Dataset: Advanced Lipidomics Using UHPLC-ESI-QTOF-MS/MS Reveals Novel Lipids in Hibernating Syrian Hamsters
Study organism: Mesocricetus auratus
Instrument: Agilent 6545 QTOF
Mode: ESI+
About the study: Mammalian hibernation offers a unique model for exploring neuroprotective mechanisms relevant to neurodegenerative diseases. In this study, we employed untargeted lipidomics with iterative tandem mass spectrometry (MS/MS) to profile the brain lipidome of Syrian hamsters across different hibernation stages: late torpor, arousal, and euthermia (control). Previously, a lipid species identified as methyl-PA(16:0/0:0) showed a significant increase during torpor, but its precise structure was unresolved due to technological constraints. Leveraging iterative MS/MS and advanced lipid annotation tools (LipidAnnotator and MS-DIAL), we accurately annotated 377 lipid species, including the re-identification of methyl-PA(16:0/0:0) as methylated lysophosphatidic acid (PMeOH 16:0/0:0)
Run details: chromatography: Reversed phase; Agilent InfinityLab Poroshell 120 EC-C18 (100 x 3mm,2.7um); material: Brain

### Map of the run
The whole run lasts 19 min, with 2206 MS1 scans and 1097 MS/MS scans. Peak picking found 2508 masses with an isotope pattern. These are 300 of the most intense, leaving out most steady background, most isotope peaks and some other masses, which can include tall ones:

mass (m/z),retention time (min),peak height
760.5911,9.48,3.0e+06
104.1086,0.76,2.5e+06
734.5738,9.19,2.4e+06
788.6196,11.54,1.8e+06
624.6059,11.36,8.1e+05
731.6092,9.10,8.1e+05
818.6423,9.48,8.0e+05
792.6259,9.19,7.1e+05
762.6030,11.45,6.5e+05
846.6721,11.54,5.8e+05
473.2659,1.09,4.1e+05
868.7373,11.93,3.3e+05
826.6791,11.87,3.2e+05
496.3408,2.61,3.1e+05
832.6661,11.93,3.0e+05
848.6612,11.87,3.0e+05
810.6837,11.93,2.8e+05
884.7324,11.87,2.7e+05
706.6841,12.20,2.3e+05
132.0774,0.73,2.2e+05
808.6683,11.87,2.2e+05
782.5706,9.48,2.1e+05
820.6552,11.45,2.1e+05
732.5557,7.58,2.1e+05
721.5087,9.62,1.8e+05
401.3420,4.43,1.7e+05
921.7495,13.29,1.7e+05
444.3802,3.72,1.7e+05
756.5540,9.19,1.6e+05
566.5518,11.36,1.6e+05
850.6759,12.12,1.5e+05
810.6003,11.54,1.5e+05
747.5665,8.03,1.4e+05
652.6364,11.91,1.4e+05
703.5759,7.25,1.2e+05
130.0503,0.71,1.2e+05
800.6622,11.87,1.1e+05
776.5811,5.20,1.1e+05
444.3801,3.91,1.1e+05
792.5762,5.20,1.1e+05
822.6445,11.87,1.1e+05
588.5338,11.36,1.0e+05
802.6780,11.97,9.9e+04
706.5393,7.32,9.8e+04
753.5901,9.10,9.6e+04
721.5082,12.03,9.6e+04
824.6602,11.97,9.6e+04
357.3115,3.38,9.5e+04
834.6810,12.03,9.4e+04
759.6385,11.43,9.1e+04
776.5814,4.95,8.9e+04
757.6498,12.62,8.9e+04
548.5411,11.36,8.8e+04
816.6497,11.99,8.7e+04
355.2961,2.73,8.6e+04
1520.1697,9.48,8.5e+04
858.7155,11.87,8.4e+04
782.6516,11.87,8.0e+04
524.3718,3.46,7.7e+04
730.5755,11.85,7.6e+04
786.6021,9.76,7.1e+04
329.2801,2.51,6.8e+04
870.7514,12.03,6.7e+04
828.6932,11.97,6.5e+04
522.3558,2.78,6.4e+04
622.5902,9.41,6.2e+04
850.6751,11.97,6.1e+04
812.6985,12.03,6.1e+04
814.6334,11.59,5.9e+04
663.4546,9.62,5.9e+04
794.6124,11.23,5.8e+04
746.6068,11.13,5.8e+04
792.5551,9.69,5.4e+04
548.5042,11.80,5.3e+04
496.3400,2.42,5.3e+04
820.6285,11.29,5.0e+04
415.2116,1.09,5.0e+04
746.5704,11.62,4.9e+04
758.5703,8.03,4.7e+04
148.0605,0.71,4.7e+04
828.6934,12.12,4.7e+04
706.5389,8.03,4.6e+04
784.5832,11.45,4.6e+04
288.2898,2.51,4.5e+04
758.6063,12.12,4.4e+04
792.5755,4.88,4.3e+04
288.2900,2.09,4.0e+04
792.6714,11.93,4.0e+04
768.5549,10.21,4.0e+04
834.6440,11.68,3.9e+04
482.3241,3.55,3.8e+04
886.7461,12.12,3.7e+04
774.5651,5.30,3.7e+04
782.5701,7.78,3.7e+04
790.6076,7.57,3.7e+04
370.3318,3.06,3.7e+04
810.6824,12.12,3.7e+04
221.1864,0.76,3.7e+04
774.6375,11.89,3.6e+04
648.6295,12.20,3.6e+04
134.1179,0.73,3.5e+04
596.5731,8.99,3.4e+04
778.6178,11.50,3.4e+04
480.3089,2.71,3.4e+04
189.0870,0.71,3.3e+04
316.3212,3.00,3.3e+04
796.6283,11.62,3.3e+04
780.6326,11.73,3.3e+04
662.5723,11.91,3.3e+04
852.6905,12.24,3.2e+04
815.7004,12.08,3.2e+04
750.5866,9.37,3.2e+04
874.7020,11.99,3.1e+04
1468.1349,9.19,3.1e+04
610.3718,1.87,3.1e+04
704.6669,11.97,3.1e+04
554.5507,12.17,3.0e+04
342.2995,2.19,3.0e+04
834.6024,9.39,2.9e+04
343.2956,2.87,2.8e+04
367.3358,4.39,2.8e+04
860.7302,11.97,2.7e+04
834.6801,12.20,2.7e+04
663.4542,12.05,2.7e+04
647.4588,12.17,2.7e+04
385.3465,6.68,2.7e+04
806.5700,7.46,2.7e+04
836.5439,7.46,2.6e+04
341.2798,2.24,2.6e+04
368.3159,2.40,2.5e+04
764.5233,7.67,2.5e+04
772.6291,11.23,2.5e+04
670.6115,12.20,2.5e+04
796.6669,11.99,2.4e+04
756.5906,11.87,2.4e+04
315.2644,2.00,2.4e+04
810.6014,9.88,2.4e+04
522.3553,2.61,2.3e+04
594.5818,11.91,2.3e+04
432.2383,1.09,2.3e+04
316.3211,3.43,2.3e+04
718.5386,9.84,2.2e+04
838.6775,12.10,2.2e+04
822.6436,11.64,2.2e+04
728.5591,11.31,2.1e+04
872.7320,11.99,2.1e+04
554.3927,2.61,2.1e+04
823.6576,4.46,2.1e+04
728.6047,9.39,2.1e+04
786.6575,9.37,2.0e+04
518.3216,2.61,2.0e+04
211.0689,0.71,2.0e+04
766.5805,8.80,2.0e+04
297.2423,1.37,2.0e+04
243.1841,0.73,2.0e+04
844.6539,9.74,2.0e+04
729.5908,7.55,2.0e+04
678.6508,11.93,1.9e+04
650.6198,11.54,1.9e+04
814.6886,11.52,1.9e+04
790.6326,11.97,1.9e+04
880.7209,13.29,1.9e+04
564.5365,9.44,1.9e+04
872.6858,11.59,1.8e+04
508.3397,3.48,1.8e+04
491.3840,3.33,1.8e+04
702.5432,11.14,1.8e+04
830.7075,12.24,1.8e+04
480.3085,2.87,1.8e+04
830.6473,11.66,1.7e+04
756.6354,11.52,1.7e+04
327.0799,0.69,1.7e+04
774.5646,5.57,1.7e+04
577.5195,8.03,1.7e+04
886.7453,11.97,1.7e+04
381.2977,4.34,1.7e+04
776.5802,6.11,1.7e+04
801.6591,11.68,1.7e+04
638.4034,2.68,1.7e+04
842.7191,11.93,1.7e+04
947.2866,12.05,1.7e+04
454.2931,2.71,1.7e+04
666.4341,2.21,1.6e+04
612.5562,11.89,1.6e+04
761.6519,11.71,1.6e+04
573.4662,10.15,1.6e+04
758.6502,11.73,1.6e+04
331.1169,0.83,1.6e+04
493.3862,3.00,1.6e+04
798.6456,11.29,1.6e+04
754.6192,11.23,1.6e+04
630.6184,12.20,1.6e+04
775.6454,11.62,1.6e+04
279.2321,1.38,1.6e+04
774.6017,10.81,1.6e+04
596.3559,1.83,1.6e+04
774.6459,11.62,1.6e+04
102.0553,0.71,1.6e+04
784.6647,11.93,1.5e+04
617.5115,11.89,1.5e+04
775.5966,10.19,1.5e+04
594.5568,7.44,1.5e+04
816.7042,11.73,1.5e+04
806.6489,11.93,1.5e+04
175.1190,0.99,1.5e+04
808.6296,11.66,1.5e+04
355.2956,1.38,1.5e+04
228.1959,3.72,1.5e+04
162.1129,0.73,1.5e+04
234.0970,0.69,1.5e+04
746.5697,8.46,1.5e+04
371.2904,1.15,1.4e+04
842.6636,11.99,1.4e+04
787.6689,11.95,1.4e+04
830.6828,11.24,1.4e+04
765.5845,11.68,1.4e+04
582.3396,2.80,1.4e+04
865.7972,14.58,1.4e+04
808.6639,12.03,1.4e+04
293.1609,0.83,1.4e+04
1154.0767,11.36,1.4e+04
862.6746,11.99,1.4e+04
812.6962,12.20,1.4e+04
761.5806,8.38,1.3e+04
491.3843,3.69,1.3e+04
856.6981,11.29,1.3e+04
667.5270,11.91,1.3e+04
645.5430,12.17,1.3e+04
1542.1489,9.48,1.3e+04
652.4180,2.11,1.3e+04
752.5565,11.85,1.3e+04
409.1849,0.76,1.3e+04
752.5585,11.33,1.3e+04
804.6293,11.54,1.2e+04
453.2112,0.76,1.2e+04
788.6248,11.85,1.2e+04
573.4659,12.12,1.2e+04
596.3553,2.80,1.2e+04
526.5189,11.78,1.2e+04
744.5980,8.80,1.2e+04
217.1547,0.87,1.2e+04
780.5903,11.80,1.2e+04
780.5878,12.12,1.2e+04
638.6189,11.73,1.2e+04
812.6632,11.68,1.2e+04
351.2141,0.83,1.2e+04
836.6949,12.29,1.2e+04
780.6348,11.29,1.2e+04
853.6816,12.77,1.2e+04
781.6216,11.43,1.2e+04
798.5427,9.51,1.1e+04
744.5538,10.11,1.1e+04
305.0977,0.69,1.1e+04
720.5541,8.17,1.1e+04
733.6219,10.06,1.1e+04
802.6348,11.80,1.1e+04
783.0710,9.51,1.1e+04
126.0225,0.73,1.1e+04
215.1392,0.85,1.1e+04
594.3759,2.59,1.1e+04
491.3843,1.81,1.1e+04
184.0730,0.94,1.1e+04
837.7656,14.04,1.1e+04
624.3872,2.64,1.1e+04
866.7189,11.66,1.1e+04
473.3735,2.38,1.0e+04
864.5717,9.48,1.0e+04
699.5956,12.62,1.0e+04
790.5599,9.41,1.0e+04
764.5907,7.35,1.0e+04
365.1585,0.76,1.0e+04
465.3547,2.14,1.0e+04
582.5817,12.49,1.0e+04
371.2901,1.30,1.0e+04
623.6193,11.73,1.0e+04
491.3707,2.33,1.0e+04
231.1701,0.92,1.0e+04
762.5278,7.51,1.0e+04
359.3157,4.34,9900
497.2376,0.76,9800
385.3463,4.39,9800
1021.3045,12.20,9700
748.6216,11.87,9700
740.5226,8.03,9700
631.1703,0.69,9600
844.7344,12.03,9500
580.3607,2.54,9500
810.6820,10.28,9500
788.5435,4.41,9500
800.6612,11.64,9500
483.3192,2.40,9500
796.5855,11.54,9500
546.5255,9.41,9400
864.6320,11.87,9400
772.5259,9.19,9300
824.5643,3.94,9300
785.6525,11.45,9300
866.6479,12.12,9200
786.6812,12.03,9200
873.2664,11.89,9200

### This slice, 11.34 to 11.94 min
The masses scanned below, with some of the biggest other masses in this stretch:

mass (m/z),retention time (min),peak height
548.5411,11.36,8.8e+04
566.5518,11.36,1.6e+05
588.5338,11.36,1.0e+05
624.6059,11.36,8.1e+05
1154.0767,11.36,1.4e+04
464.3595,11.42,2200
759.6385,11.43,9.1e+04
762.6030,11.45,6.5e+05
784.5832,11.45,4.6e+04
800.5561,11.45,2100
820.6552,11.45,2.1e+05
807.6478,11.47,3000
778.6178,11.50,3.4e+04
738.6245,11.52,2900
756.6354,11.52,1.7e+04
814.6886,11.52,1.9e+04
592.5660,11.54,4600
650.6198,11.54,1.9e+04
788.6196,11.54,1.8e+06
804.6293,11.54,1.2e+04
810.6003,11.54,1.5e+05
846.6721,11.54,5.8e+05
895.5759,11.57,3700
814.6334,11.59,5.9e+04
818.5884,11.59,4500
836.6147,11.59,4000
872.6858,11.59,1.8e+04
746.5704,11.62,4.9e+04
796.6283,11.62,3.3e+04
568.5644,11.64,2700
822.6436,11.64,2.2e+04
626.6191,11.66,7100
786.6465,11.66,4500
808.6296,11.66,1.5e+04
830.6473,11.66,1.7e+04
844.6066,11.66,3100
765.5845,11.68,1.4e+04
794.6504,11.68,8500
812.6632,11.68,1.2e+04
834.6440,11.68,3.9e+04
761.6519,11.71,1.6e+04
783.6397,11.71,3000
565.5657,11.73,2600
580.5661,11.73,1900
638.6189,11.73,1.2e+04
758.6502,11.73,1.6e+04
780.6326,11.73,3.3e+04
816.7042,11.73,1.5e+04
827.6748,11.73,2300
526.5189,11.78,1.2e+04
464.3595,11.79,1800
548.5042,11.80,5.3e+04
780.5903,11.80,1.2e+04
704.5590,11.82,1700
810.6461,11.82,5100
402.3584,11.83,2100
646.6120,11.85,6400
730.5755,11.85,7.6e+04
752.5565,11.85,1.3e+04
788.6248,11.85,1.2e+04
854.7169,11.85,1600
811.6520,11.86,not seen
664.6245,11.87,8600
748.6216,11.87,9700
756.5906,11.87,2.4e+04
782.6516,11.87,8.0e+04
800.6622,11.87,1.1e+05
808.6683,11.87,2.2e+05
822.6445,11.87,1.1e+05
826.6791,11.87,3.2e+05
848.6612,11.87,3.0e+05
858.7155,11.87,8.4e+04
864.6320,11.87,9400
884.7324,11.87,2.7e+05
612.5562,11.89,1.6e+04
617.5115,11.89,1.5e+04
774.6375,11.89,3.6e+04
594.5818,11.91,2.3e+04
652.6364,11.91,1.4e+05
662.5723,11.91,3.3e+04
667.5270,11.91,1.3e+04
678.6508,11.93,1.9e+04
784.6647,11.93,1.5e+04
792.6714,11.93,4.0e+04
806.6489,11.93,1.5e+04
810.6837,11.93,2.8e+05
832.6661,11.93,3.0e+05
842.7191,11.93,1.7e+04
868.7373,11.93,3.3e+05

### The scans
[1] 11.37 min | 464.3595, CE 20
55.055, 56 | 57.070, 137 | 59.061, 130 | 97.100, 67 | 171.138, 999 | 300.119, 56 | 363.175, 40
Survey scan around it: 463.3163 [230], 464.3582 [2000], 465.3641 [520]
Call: [M+NH4]+ of C24H46O7; probably Tetraethylene glycol di(2-ethylhexanoate), CCCCC(CC)C(=O)OCCOCCOCCOCCOC(=O)C(CC)CCCC or a near isomer.
Chance of each structure for C24H46O7 [M+NH4]+:
  Tetraethylene glycol di(2-ethylhexanoate), CCCCC(CC)C(=O)OCCOCCOCCOCCOC(=O)C(CC)CCCC: 0.31
  2-[2-[2-(2-octanoyloxyethoxy)ethoxy]ethoxy]ethyl octanoate, CCCCCCCC(=O)OCCOCCOCCOCCOC(=O)CCCCCCC: 0.04
  CC(C)CCCCC(=O)OCCOCCOCCOCCOC(=O)CCCCC(C)C: 0.03
  CCCCCCCC(=O)OCCOCCOCCOCCOC(=O)C(CC)CCCC: 0.03
  other: 0.59

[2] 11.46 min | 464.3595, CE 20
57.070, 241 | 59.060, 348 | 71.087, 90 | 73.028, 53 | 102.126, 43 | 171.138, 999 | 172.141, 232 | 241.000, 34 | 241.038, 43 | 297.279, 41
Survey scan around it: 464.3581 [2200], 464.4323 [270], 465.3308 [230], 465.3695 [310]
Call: Assigned ions: 171.138 C10H19O2+, 71.087 C5H11+, 57.070 C4H9+. [M+NH4]+ of C24H46O7; probably Tetraethylene glycol di(2-ethylhexanoate), CCCCC(CC)C(=O)OCCOCCOCCOCCOC(=O)C(CC)CCCC or a near isomer.
Chance of each structure for C24H46O7 [M+NH4]+:
  Tetraethylene glycol di(2-ethylhexanoate), CCCCC(CC)C(=O)OCCOCCOCCOCCOC(=O)C(CC)CCCC: 0.36
  other: 0.64

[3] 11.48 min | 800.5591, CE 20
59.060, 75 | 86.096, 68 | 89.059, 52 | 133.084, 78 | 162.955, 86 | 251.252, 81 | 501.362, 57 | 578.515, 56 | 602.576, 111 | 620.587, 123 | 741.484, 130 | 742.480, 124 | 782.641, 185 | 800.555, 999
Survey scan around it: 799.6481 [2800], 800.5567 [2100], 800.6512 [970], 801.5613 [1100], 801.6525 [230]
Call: Losses from the precursor: C3H9N to 741.484. Low-mass fragments fit 89.059 C4H9O2+, 86.096 C5H12N+, 59.060 C2H7N2+. Possible markers: 89.059 (polyethylene glycol unit).

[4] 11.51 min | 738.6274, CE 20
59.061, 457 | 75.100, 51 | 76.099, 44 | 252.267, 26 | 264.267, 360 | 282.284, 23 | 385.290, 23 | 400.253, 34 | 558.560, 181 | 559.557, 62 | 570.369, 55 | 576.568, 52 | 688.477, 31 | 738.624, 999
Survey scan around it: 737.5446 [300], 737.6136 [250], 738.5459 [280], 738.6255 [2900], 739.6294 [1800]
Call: Tentative composition C44H84NO7+.

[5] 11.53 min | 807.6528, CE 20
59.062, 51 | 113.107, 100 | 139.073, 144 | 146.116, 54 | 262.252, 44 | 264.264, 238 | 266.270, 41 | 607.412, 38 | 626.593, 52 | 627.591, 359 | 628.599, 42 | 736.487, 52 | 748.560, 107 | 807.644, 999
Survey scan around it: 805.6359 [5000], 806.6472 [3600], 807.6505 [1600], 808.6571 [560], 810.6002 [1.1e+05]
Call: Losses from the precursor: C6H12O6 to 627.591. Low-mass fragments fit 113.107 C6H13N2+, 59.062 C2H7N2+.

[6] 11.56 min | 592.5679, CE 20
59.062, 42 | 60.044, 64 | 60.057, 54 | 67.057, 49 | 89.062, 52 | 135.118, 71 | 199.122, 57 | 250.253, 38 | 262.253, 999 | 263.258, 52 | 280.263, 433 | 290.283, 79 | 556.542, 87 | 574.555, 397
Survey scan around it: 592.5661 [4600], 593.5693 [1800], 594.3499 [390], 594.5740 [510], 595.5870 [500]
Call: A weak lead: Cer 38:2;O2, C38H73NO3, [M+H]+.

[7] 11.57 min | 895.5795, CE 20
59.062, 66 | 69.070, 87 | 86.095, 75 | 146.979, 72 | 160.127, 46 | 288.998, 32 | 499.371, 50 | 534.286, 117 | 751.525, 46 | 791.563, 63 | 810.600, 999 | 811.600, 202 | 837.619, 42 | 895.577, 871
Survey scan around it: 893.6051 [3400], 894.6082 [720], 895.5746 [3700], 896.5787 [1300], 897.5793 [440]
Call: Low-mass fragments fit 86.095 C5H12N+, 69.070 C5H9+, 59.062 C2H7N2+.

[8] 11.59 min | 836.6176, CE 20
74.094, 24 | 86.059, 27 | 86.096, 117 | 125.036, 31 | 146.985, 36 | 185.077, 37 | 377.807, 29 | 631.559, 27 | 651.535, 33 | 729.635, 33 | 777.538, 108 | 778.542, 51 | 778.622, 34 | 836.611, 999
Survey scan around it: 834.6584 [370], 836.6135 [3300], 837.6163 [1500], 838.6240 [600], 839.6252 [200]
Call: Fragments: 777.538 C43H79NaO8P+, 185.077 C7H14NaO4+, 146.985 C4H4O4P+, 86.096 C5H12N+. A weak lead: PC 38:2, C46H88NO8P, [M+Na]+.

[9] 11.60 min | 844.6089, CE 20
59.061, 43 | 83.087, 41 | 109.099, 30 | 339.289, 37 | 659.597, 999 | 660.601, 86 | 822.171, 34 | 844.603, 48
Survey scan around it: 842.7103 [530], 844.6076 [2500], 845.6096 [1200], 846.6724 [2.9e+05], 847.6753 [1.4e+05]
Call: Fragments: 659.597 C43H79O4+, 83.087 C6H11+. phosphatidylserine; PS 40:2; C46H86NO10P; [M+H]+.

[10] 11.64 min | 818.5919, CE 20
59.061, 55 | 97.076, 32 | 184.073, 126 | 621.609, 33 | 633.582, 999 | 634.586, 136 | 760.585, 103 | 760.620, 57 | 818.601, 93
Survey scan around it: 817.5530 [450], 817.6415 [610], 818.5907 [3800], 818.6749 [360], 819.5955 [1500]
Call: phosphatidylserine; PS 38:1; C44H84NO10P; [M+H]+. Sum composition; the individual chains are not resolved.

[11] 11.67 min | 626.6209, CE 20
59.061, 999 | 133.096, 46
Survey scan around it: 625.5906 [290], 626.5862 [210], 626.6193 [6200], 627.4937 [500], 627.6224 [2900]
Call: Ranked ion formulas (unconfirmed): C38H80N3O3+ 0.64. Under C38H80N3O3+: peaks explained: 133.096 C5H13N2O2+, 59.061 C2H7N2+.

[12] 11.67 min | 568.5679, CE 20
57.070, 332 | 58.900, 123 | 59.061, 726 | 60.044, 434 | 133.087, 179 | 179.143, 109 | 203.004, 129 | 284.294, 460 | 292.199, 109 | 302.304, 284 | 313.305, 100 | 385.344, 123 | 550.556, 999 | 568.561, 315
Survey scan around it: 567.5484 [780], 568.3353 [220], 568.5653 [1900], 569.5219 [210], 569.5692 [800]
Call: Likely the lipid Cer 36:0;O2 (C36H73NO3, [M+H]+).

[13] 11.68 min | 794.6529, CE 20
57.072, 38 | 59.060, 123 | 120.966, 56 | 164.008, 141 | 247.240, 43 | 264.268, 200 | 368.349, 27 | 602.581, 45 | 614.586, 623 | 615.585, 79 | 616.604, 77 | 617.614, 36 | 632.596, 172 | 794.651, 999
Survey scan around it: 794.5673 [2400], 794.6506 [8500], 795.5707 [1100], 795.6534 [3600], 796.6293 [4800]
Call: Assigned ions: 614.586 C41H76NO2+, 264.268 C18H34N+. Fragments are those of a hexosylceramide. Mass fits HexCer 18:1;O2/23:2, C47H87NO8, as [M+H]+.

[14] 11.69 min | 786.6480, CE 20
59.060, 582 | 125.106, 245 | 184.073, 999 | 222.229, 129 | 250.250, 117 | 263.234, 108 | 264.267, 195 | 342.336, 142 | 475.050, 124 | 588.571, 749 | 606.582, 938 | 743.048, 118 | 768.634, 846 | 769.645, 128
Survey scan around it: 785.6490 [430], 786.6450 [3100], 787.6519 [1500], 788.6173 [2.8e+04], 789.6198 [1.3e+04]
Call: Losses from the precursor: H2O to 768.634, C6H12O6 to 606.582. Low-mass fragments fit 59.060 C2H7N2+.

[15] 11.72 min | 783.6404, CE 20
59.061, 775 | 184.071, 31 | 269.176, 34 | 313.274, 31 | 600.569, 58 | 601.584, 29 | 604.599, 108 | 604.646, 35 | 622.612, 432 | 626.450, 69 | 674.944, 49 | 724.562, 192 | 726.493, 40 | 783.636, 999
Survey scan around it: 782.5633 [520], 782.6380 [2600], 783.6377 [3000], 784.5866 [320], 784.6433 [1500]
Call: Losses from the precursor: C3H9N to 724.562. Low-mass fragments fit 59.061 C2H7N2+.

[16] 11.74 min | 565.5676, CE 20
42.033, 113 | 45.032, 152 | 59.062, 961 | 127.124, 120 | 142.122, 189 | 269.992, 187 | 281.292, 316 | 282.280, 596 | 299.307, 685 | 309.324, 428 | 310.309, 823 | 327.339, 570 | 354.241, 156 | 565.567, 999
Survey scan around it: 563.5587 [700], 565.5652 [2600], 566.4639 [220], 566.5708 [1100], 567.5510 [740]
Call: Peaks explained: 310.309 C20H40NO+, 299.307 C18H39N2O+, 59.062 C2H7N2+. Tentative composition C36H73N2O2+.
Chance of each structure for C36H72N2O2 [M+H]+:
  N-[2-(hexadecanoylamino)ethyl]octadecanamide, CCCCCCCCCCCCCCCCCC(=O)NCCNC(=O)CCCCCCCCCCCCCCC: 0.38
  N-[4-(hexadecanoylamino)butyl]hexadecanamide, CCCCCCCCCCCCCCCC(=O)NCCCCNC(=O)CCCCCCCCCCCCCCC: 0.07
  other: 0.55

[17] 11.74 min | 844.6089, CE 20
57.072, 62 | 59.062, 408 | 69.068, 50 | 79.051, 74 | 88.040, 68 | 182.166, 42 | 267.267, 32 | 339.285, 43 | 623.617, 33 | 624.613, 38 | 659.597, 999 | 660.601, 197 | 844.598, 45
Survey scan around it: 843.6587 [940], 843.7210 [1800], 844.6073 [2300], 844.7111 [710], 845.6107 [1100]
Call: PS 40:2, C46H86NO10P, [M+H]+; phosphatidylserine by its class-specific fragments. Only the total of carbons and double bonds is known.

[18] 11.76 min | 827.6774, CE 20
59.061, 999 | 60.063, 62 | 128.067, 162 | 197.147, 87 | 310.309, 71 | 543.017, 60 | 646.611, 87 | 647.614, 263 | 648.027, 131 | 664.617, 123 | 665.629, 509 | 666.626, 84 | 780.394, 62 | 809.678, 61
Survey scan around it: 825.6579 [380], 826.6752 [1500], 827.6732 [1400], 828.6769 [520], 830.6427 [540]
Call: Tentative composition C47H91N2O9+. This ion alone may not settle the call.

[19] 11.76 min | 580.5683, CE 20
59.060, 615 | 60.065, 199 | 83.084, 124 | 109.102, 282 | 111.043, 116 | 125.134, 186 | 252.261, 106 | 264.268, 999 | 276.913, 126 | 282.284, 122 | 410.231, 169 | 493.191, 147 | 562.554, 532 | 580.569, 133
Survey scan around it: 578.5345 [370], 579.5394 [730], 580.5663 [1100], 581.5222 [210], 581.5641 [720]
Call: Fragment formulas: 562.554 C37H72NO2+, 264.268 C18H34N+, 125.134 C9H17+, 109.102 C8H13+. Likely formula C37H73NO3 ([M+H]+, ion C37H74NO3+). Class: Sphingolipids.

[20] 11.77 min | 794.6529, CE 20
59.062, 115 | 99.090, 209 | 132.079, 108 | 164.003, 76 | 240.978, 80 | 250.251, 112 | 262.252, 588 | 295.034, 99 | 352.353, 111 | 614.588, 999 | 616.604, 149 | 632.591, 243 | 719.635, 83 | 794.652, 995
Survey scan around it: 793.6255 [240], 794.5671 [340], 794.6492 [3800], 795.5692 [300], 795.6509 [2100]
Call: Assigned product ions: 632.591 C41H78NO3+, 614.588 C41H76NO2+, 262.252 C18H32N+. Likely the lipid HexCer 41:3;O2 (C47H87NO8, [M+H]+).

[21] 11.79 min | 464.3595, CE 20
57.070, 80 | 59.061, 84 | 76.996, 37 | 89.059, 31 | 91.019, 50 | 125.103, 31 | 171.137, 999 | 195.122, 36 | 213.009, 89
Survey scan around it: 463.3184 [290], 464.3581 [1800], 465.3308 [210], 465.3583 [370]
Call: Fragment formulas: 171.137 C10H19O2+, 57.070 C4H9+. [M+NH4]+ of C24H46O7; probably Tetraethylene glycol di(2-ethylhexanoate), CCCCC(CC)C(=O)OCCOCCOCCOCCOC(=O)C(CC)CCCC or a near isomer.
Chance of each structure for C24H46O7 [M+NH4]+:
  Tetraethylene glycol di(2-ethylhexanoate), CCCCC(CC)C(=O)OCCOCCOCCOCCOC(=O)C(CC)CCCC: 0.33
  2-[2-[2-(2-octanoyloxyethoxy)ethoxy]ethoxy]ethyl octanoate, CCCCCCCC(=O)OCCOCCOCCOCCOC(=O)CCCCCCC: 0.04
  CCCCCCCC(=O)OCCOCCOCCOCCOC(=O)C(CC)CCCC: 0.03
  other: 0.60

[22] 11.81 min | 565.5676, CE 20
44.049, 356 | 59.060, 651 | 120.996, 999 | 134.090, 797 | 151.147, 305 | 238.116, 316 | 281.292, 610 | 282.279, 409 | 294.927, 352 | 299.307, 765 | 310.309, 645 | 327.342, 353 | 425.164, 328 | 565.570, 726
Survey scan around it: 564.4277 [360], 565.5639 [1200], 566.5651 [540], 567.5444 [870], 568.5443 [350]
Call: Tentative composition C36H73N2O2+. This spectrum alone may not be enough to confirm it.
Chance of each structure for C36H72N2O2 [M+H]+:
  N-[2-(hexadecanoylamino)ethyl]octadecanamide, CCCCCCCCCCCCCCCCCC(=O)NCCNC(=O)CCCCCCCCCCCCCCC: 0.11
  CCCCCCCCCCCCCCCC(=O)NCCN(CC)C(=O)CCCCCCCCCCCCCCC (in silico): 0.05
  other: 0.84

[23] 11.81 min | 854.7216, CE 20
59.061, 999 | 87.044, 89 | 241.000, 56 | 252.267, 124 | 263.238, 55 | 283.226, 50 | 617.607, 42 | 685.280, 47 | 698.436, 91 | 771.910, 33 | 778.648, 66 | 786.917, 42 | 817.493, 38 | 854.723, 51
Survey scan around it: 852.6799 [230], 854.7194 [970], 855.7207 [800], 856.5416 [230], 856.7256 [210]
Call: Low-mass fragments fit 87.044 C4H7O2+, 59.061 C2H7N2+.

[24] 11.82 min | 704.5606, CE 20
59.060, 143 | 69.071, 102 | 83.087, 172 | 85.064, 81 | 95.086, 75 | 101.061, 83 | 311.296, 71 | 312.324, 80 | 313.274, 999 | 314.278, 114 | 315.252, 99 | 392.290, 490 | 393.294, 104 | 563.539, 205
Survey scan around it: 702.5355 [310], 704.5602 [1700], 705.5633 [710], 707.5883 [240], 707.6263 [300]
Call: Fragment formulas: 563.539 C37H71O3+, 392.290 C20H43NO4P+, 313.274 C19H37O3+. Likely the lipid PE O-34:1 (C39H78NO7P, [M+H]+).

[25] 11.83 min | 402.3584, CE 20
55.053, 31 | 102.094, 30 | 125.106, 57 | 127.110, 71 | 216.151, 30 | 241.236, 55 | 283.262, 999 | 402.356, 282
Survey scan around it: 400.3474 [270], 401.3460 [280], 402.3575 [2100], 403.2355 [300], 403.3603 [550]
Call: Ranked ion formulas (unconfirmed): C23H48NO4+ 0.75. Under C23H48NO4+: assigned product ions: 283.262 C18H35O2+, 127.110 C8H15O+.

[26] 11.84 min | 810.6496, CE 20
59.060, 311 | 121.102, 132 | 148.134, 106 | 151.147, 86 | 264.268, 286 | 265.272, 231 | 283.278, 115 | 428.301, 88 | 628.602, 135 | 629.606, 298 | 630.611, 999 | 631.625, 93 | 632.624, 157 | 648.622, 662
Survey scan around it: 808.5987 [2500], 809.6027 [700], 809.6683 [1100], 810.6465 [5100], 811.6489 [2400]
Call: Low-mass fragments fit 148.134 C7H18NO2+, 121.102 C9H13+, 59.060 C2H7N2+.

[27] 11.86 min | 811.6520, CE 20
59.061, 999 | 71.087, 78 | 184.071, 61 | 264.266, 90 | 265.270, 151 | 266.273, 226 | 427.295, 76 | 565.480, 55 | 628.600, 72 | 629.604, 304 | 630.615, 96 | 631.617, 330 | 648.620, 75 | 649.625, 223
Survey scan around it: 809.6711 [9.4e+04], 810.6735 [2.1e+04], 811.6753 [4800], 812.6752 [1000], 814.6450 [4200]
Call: Low-mass fragments fit 71.087 C5H11+, 59.061 C2H7N2+.

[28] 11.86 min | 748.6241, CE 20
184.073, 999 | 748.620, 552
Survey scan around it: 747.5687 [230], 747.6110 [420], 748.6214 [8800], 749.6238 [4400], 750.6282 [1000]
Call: ether phosphatidylcholine; PC O-34:0; C42H86NO7P; [M+H]+.

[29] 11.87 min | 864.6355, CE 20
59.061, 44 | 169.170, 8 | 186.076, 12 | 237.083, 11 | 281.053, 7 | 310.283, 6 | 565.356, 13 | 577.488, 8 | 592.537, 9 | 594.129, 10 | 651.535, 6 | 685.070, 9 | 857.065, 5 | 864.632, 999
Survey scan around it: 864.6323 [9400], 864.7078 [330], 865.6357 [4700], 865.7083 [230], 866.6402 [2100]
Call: Low-mass fragments fit 169.170 C10H21N2+, 59.061 C2H7N2+.

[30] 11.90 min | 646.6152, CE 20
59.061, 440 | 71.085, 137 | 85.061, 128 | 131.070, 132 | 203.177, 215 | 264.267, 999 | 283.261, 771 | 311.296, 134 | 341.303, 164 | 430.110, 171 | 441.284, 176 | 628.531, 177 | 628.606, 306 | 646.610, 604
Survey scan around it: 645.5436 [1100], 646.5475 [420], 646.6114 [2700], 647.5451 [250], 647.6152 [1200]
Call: Tentative composition C42H80NO3+. This spectrum alone may not be enough to confirm it.

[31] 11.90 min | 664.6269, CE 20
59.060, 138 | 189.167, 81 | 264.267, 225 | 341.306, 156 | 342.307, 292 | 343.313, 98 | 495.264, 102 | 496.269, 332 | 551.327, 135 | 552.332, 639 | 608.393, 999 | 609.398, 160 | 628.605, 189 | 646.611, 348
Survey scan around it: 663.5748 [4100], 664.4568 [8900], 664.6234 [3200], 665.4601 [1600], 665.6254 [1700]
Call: Fragments: 646.611 C42H80NO3+, 264.267 C18H34N+. Tentative composition C42H82NO4+. Some main peaks are unassigned, so the spectrum may be mixed. The spectrum may be mixed.

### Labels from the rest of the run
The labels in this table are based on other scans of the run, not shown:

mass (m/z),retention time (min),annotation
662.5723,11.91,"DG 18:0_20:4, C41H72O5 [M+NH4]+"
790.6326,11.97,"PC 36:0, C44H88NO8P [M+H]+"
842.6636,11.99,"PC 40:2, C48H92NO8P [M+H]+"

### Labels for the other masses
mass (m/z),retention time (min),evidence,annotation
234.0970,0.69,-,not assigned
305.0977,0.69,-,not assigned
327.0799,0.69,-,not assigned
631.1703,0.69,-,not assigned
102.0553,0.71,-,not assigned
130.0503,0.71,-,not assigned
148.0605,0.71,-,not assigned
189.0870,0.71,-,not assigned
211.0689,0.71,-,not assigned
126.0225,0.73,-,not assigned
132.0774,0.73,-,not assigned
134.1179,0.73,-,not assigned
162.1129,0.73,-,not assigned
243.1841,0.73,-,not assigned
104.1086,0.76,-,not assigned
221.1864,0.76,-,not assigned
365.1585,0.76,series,"probably a PEG-type polymer or detergent, in a series with steps of C2H4O"
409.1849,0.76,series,"probably a PEG-type polymer or detergent, in a series with steps of C2H4O"
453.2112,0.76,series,"probably a PEG-type polymer or detergent, in a series with steps of C2H4O"
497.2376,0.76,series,"probably a PEG-type polymer or detergent, in a series with steps of C2H4O"
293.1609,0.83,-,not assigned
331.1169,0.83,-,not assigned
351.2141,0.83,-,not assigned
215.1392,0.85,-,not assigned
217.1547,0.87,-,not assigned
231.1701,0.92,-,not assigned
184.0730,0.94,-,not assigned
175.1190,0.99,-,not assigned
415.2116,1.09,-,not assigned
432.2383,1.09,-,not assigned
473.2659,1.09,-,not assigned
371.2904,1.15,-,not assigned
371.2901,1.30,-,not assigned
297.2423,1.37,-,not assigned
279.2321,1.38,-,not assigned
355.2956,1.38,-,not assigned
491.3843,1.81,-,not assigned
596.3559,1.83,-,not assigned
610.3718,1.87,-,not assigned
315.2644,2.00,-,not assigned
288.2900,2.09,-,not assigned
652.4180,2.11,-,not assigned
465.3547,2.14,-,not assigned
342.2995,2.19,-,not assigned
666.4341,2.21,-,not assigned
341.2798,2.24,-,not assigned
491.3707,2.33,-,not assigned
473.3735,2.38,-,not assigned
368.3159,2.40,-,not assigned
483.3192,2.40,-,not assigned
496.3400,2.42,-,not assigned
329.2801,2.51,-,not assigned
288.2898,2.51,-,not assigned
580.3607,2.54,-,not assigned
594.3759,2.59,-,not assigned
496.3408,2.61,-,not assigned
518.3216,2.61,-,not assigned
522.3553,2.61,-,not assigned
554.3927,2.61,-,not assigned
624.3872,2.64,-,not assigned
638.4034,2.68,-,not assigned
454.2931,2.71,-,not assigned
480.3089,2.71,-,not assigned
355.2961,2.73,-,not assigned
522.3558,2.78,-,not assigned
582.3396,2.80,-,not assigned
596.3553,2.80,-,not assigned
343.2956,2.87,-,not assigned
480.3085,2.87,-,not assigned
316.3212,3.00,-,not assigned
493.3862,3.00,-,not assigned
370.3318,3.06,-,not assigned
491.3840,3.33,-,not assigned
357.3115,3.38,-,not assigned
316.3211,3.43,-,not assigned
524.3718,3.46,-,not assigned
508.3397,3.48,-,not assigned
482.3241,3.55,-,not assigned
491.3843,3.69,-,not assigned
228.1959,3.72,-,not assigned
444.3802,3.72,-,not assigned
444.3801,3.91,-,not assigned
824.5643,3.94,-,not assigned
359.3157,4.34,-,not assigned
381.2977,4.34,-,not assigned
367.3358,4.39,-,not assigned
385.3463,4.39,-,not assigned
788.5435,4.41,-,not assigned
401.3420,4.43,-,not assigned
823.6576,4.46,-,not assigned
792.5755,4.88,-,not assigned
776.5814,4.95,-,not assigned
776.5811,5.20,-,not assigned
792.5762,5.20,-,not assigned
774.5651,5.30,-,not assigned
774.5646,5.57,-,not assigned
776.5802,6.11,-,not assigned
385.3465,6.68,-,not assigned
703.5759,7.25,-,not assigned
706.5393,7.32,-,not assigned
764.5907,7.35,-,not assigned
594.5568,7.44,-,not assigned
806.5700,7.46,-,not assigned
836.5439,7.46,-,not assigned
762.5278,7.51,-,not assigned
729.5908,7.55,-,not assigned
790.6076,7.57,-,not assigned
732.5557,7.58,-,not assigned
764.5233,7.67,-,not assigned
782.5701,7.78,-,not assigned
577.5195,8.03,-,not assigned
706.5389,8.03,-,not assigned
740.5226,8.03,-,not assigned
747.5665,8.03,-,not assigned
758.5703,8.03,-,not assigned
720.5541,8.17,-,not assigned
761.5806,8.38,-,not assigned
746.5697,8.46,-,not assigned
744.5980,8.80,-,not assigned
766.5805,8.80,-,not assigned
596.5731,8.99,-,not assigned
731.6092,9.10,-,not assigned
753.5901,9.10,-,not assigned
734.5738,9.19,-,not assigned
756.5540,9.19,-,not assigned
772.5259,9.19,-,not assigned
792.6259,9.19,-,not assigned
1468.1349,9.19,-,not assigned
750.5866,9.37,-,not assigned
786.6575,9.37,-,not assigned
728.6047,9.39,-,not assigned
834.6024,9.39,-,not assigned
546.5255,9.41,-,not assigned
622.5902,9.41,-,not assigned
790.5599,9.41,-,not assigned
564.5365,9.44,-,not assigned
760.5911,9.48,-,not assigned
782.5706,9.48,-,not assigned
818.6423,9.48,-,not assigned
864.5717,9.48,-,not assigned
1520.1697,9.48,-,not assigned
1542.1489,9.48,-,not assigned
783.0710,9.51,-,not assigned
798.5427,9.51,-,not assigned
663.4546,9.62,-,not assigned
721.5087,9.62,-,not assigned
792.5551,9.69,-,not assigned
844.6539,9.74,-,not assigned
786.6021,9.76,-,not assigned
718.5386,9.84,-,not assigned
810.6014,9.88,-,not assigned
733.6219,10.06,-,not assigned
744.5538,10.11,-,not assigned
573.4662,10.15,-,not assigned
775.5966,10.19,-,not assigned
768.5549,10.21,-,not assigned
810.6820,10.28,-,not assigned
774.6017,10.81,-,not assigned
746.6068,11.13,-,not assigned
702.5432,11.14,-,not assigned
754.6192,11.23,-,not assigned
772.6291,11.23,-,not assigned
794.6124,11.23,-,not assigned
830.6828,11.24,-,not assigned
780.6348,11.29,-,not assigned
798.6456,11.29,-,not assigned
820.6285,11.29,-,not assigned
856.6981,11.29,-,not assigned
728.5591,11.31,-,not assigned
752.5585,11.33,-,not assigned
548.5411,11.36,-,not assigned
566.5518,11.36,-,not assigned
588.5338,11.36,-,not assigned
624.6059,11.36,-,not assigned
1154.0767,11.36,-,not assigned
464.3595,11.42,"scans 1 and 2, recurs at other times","likely Tetraethylene glycol di(2-ethylhexanoate) or an isomer, C24H46O7 [M+NH4]+, usually a lab contaminant (perhaps background, or a peak's tail)"
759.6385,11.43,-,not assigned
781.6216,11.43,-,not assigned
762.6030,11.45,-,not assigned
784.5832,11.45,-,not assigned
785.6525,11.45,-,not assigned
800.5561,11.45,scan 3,not assigned
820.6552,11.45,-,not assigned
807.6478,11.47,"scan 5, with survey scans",probably an isotope peak of 806.6481
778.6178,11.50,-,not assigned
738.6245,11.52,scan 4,tentatively C44H84NO7+
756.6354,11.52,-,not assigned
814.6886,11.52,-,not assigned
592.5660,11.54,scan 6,"tentatively Cer 38:2;O2, C38H73NO3 [M+H]+"
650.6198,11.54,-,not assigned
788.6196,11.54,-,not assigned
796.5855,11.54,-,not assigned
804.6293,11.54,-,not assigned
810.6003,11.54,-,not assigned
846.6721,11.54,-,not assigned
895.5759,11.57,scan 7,not assigned
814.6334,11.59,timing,probably [M+H]+ of the molecule that gives 836.6147 (tentatively PC 38:2)
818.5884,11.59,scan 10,"PS 38:1, C44H84NO10P [M+H]+"
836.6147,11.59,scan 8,"tentatively PC 38:2, C46H88NO8P [M+Na]+"
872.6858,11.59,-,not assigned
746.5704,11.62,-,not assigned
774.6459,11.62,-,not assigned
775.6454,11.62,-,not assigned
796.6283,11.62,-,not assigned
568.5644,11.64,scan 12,"likely Cer 36:0;O2, C36H73NO3 [M+H]+"
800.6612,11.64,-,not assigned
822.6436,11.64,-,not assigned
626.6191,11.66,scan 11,not assigned
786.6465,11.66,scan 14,not assigned
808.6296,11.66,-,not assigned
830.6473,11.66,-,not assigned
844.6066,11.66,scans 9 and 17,"PS 40:2, C46H86NO10P [M+H]+"
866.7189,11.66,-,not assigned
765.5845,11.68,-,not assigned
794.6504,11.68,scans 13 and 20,"HexCer 18:1;O2/23:2, C47H87NO8 [M+H]+"
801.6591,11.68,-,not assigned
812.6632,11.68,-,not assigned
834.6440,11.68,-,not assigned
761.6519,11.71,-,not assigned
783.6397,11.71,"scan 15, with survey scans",probably an isotope peak of 780.6326
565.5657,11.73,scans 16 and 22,tentatively C36H73N2O2+
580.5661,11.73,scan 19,probably C37H73NO3 [M+H]+
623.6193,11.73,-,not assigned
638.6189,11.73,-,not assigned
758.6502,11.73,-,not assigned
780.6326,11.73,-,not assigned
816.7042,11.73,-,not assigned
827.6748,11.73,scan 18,tentatively C47H91N2O9+
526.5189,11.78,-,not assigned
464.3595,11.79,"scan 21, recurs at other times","likely Tetraethylene glycol di(2-ethylhexanoate) or an isomer, C24H46O7 [M+NH4]+, usually a lab contaminant (perhaps background, or a peak's tail)"
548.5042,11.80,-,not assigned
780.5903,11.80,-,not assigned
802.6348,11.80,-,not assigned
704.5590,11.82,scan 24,"likely PE O-34:1, C39H78NO7P [M+H]+"
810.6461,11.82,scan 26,not assigned
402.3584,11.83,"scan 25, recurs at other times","not assigned (perhaps background, or a peak's tail)"
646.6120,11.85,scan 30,tentatively C42H80NO3+
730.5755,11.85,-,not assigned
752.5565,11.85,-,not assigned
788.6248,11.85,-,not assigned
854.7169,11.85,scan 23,not assigned
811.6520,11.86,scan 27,not assigned
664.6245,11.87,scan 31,tentatively C42H82NO4+ (the spectrum may be mixed)
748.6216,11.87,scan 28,"PC O-34:0, C42H86NO7P [M+H]+"
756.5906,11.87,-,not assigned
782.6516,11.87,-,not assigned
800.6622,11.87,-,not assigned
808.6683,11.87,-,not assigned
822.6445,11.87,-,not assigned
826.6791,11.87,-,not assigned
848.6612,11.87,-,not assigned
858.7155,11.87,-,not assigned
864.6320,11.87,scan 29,not assigned
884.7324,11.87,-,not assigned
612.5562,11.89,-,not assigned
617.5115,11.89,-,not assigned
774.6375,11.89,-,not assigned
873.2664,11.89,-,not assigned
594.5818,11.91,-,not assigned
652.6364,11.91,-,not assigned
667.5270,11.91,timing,probably [M+Na]+ of the molecule that gives 662.5723 (DG 18:0_20:4)
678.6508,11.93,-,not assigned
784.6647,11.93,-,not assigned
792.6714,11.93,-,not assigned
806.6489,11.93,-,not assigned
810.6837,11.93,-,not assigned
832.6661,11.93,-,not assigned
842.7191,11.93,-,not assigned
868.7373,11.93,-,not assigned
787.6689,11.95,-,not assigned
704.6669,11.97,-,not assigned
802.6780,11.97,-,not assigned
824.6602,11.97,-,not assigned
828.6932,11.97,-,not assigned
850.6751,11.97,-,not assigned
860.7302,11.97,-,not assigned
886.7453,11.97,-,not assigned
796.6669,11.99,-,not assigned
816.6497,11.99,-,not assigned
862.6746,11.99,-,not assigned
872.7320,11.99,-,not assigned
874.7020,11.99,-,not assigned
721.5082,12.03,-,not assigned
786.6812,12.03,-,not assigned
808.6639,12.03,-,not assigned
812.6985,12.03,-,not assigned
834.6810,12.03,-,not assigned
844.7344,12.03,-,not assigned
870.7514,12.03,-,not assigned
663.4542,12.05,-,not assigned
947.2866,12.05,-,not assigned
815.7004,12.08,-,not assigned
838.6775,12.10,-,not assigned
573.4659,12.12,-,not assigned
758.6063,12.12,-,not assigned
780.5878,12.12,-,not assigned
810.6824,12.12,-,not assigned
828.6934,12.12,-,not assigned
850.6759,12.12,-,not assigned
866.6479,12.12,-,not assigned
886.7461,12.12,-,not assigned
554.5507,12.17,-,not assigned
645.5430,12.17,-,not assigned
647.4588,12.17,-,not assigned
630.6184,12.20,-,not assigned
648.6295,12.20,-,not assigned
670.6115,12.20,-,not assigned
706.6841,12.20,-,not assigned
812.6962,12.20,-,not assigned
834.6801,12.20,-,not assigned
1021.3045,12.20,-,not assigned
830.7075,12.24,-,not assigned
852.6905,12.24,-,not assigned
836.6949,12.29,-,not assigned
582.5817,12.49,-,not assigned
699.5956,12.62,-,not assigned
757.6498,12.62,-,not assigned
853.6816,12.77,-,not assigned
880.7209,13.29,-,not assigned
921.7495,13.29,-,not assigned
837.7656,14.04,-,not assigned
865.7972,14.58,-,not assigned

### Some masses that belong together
- At 11.59 min, 2 masses probably come from one molecule, tentatively PC 38:2 (C46H88NO8P): 836.6147 [M+Na]+ and 814.6334 [M+H]+.
- At 11.91 min, 2 masses probably come from one molecule, DG 18:0_20:4 (C41H72O5): 662.5723 [M+NH4]+ and 667.5270 [M+Na]+.